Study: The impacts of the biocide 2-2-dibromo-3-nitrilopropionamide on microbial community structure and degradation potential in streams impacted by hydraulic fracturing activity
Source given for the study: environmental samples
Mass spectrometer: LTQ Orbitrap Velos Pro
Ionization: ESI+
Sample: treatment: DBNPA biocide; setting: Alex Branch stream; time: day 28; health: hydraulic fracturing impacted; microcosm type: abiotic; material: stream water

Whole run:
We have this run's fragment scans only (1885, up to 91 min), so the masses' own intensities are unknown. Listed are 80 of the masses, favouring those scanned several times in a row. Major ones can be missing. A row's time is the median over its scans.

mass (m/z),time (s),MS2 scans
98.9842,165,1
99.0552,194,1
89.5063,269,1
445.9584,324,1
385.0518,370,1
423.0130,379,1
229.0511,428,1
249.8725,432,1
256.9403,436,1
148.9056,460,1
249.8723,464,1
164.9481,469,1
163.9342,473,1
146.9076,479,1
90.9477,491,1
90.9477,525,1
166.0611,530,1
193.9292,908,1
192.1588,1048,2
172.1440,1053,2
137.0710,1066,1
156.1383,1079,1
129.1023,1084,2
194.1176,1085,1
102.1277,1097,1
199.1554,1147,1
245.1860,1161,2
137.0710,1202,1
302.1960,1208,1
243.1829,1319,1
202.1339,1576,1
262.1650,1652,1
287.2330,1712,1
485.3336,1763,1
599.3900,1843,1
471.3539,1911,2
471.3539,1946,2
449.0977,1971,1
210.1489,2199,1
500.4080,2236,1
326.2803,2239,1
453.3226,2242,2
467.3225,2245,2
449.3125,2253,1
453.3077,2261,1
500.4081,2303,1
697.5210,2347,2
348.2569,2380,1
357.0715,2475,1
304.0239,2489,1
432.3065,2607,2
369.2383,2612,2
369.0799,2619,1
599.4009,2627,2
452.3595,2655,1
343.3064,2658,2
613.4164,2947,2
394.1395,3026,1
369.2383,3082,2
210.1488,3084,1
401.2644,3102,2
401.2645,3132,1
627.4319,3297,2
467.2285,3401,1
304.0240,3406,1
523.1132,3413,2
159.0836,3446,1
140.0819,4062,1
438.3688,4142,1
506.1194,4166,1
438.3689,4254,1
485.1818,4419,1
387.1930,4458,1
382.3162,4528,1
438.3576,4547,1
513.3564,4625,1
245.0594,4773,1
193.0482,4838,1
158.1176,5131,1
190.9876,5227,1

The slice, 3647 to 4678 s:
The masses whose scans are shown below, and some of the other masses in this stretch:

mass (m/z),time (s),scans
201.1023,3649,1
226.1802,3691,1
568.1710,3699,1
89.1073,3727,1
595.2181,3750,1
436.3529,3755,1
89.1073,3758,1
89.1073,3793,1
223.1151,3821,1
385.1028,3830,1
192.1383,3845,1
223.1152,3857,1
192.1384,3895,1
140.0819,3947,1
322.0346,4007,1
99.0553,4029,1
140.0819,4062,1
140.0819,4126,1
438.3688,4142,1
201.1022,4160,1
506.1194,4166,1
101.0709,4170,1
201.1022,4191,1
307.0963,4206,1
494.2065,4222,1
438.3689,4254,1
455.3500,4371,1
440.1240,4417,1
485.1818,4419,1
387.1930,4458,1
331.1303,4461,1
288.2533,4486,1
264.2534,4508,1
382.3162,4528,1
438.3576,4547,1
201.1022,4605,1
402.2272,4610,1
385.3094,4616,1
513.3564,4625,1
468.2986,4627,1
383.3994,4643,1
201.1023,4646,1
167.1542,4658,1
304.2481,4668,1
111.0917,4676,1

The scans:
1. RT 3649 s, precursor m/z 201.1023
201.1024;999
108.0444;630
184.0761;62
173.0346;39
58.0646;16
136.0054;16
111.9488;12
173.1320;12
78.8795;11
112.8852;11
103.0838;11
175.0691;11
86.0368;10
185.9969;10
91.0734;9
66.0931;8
Likely formula C12H12N2O ([M+H]+, ion C12H13N2O+). This scan alone may not settle the call. Estimated probability 0.81.
Chance of each structure for C12H12N2O [M+H]+:
- 4,4`-Oxydianiline, Nc1ccc(Oc2ccc(N)cc2)cc1 0.20
- something else 0.80
Peak assignments:
- m/z 108.0444 C6H6NO+ (C6H7N lost)
- m/z 184.0761 C12H10NO+ (NH3 lost)
- m/z 201.1024 C12H13N2O+ precursor

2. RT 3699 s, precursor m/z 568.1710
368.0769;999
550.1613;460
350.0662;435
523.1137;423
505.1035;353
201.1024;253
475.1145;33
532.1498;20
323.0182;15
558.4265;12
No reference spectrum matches. Formula candidates: C31H26N3O8+ 0.26. Precursor loses H2O to 550.1613, C2H7N to 523.1137.

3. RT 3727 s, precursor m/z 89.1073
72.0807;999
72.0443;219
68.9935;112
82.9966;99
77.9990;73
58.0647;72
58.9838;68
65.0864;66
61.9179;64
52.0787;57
Tentatively Putrescine, NCCCCN (C4H12N2, [M+H]+). Estimated probability 0.58.
Chance of each structure for C4H12N2 [M+H]+:
- Putrescine, NCCCCN 0.58
- something else 0.42
Peak assignments:
- m/z 58.0647 C3H8N+ (CH5N lost)
- m/z 72.0807 C4H10N+ (NH3 lost)

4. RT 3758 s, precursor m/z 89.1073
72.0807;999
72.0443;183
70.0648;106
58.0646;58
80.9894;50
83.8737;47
Tentatively Putrescine, NCCCCN or a related isomer (C4H12N2, [M+H]+). Estimated probability 0.61. Likely class: Organonitrogen compounds.
Chance of each structure for C4H12N2 [M+H]+:
- Putrescine, NCCCCN 0.45
- something else 0.55
Peak assignments:
- m/z 58.0646 C3H8N+ (CH5N lost)
- m/z 72.0807 C4H10N+ (NH3 lost)

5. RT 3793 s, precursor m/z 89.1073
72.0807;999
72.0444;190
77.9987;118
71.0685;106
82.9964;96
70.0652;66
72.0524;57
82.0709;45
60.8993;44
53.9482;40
Tentatively Putrescine, NCCCCN (C4H12N2, [M+H]+). Estimated probability 0.59. Likely class: Organonitrogen compounds.
Chance of each structure for C4H12N2 [M+H]+:
- Putrescine, NCCCCN 0.59
- something else 0.41
Peak assignments:
- m/z 72.0807 C4H10N+ (NH3 lost)

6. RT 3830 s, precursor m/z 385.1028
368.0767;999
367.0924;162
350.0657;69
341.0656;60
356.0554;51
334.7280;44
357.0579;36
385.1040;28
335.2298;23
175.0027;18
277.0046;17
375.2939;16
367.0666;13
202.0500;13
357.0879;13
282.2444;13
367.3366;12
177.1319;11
Tentative composition C19H17N2O7+. Estimated probability 0.61.
Chance of each structure for C19H16N2O7 [M+H]+:
- NC(=O)C1=C(O)C2(O)C(=O)c3c(cc4cccc(O)c4c3O)CC2C(N)C1=O 0.48
- something else 0.52
Peak assignments:
- m/z 341.0656 C18H13O7+ (CH4N2 lost)
- m/z 350.0657 C19H12NO6+ (H2O + NH3 lost)
- m/z 367.0924 C19H15N2O6+ (H2O lost)
- m/z 368.0767 C19H14NO7+ (NH3 lost)
- m/z 385.1040 C19H17N2O7+ precursor

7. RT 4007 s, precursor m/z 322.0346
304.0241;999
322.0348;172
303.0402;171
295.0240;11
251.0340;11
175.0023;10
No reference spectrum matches. Formula candidates: C12H13NNaO6S+ 0.11. Precursor loses H2O to 304.0241.

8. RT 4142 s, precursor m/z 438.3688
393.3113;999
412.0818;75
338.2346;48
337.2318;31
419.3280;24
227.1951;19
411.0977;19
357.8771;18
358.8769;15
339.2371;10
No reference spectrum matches. Formula candidates: C25H48N3O3+ 0.11. Precursor loses C2H7N to 393.3113.

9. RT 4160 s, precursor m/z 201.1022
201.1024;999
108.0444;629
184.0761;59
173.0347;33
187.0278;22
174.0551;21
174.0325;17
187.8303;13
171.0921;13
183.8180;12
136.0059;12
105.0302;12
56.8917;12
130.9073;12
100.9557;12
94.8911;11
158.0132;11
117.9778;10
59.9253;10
Tentatively 4,4`-Oxydianiline, Nc1ccc(Oc2ccc(N)cc2)cc1 (C12H12N2O, [M+H]+). Estimated probability 0.51. Likely class: Benzene and substituted derivatives. This scan alone may not settle the call.
Chance of each structure for C12H12N2O [M+H]+:
- 4,4`-Oxydianiline, Nc1ccc(Oc2ccc(N)cc2)cc1 0.51
- something else 0.49
Peak assignments:
- m/z 108.0444 C6H6NO+ (C6H7N lost)
- m/z 184.0761 C12H10NO+ (NH3 lost)
- m/z 201.1024 C12H13N2O+ precursor

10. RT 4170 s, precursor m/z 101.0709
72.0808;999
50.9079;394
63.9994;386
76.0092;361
Likely formula C4H8N2O ([M+H]+, ion C4H9N2O+).

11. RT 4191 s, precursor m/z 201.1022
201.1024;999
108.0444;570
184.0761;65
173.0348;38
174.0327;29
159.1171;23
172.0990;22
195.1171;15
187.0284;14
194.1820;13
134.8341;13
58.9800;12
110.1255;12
Tentatively 4,4`-Oxydianiline, Nc1ccc(Oc2ccc(N)cc2)cc1 (C12H12N2O, [M+H]+). This spectrum alone may not be enough to confirm it. Estimated probability 0.65.
Chance of each structure for C12H12N2O [M+H]+:
- 4,4`-Oxydianiline, Nc1ccc(Oc2ccc(N)cc2)cc1 0.65
- something else 0.35
Peak assignments:
- m/z 108.0444 C6H6NO+ (C6H7N lost)
- m/z 184.0761 C12H10NO+ (NH3 lost)
- m/z 201.1024 C12H13N2O+ precursor

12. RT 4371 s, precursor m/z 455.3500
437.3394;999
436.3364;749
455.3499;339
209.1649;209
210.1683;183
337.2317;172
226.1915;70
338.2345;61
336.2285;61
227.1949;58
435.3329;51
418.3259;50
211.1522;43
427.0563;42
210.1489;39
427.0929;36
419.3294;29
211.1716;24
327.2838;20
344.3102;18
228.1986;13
Tentative composition C24H45N4O4+. The selected precursor is its M+2 isotope peak.

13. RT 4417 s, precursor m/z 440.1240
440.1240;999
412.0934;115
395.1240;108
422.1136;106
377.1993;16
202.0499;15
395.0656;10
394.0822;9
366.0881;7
Likely formula C25H17N3O5 ([M+H]+, ion C25H18N3O5+). Estimated probability 0.90.
Peak assignments:
- m/z 202.0499 C11H8NO3+
- m/z 366.0881 C22H12N3O3+ (C3H6O2 lost)
- m/z 394.0822 C23H12N3O4+ (C2H6O lost)
- m/z 395.1240 C24H17N3O3+•
- m/z 412.0934 C23H14N3O5+ (C2H4 lost)
- m/z 422.1136 C25H16N3O4+ (H2O lost)
- m/z 440.1240 C25H18N3O5+ precursor

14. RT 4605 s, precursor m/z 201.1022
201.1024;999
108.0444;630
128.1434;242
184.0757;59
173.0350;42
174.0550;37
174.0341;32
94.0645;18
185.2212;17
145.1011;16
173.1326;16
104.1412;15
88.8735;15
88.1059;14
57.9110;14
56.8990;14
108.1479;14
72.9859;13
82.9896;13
[M+H]+ of C12H12N2O; probably 4,4`-Oxydianiline, Nc1ccc(Oc2ccc(N)cc2)cc1 or a near isomer. Estimated probability 0.84. Likely class: Benzene and substituted derivatives.
Chance of each structure for C12H12N2O [M+H]+:
- 4,4`-Oxydianiline, Nc1ccc(Oc2ccc(N)cc2)cc1 0.45
- something else 0.55
Peak assignments:
- m/z 108.0444 C6H6NO+ (C6H7N lost)
- m/z 184.0757 C12H10NO+ (NH3 lost)
- m/z 201.1024 C12H13N2O+ precursor

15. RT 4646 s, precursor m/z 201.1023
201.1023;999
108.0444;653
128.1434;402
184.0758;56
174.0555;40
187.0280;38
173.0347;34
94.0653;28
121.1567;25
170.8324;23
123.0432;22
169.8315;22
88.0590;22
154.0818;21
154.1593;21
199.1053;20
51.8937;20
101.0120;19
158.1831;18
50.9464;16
Tentatively 4,4`-Oxydianiline, Nc1ccc(Oc2ccc(N)cc2)cc1 (C12H12N2O, [M+H]+). This spectrum alone may not be enough to confirm it. Estimated probability 0.64.
Chance of each structure for C12H12N2O [M+H]+:
- 4,4`-Oxydianiline, Nc1ccc(Oc2ccc(N)cc2)cc1 0.64
- something else 0.36
Peak assignments:
- m/z 94.0653 C6H8N+ (C6H5NO lost)
- m/z 108.0444 C6H6NO+ (C6H7N lost)
- m/z 184.0758 C12H10NO+ (NH3 lost)
- m/z 201.1023 C12H13N2O+ precursor

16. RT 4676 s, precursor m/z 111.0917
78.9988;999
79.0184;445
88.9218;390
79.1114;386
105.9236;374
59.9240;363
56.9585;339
Tentative composition C6H11N2+. Some main peaks are unassigned, so the spectrum may be mixed.

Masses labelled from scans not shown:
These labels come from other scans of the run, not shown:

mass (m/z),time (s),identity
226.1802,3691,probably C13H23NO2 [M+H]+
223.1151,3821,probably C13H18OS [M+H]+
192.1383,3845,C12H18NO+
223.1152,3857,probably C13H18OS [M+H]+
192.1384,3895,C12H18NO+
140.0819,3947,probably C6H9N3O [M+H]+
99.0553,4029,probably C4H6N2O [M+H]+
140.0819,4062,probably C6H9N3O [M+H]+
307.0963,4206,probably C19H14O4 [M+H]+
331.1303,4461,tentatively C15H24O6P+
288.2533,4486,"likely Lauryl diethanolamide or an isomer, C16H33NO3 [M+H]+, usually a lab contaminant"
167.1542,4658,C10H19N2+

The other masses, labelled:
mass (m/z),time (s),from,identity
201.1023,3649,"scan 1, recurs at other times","probably C12H12N2O [M+H]+ (perhaps background, or a peak's tail)"
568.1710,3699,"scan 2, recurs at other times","no label (perhaps background, or a peak's tail)"
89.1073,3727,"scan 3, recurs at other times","tentatively Putrescine, C4H12N2 [M+H]+ (perhaps background, or a peak's tail)"
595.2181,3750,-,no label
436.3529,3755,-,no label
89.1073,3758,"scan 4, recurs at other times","tentatively Putrescine or an isomer, C4H12N2 [M+H]+ (perhaps background, or a peak's tail)"
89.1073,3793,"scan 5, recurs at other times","tentatively Putrescine, C4H12N2 [M+H]+ (perhaps background, or a peak's tail)"
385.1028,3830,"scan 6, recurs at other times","tentatively C19H17N2O7+ (perhaps background, or a peak's tail)"
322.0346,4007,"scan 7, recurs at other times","no label (perhaps background, or a peak's tail)"
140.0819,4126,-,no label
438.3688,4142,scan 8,no label
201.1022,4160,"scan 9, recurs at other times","tentatively 4,4`-Oxydianiline, C12H12N2O [M+H]+, usually a lab contaminant (perhaps background, or a peak's tail)"
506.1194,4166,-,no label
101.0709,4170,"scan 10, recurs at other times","probably C4H8N2O [M+H]+ (perhaps background, or a peak's tail)"
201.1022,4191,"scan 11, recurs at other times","tentatively 4,4`-Oxydianiline, C12H12N2O [M+H]+, usually a lab contaminant (perhaps background, or a peak's tail)"
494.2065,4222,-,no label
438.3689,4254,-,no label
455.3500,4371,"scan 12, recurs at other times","perhaps an isotope peak of C24H45N4O4+ (perhaps background, or a peak's tail)"
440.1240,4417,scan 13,probably C25H17N3O5 [M+H]+
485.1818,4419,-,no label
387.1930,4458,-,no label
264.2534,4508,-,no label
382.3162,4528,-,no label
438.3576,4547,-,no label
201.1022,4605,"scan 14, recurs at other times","likely 4,4`-Oxydianiline or an isomer, C12H12N2O [M+H]+, usually a lab contaminant (perhaps background, or a peak's tail)"
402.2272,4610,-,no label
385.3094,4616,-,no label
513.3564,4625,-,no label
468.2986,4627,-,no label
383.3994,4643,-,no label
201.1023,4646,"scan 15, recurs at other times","tentatively 4,4`-Oxydianiline, C12H12N2O [M+H]+, usually a lab contaminant (perhaps background, or a peak's tail)"
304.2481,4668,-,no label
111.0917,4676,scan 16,tentatively C6H11N2+ (the spectrum may be mixed)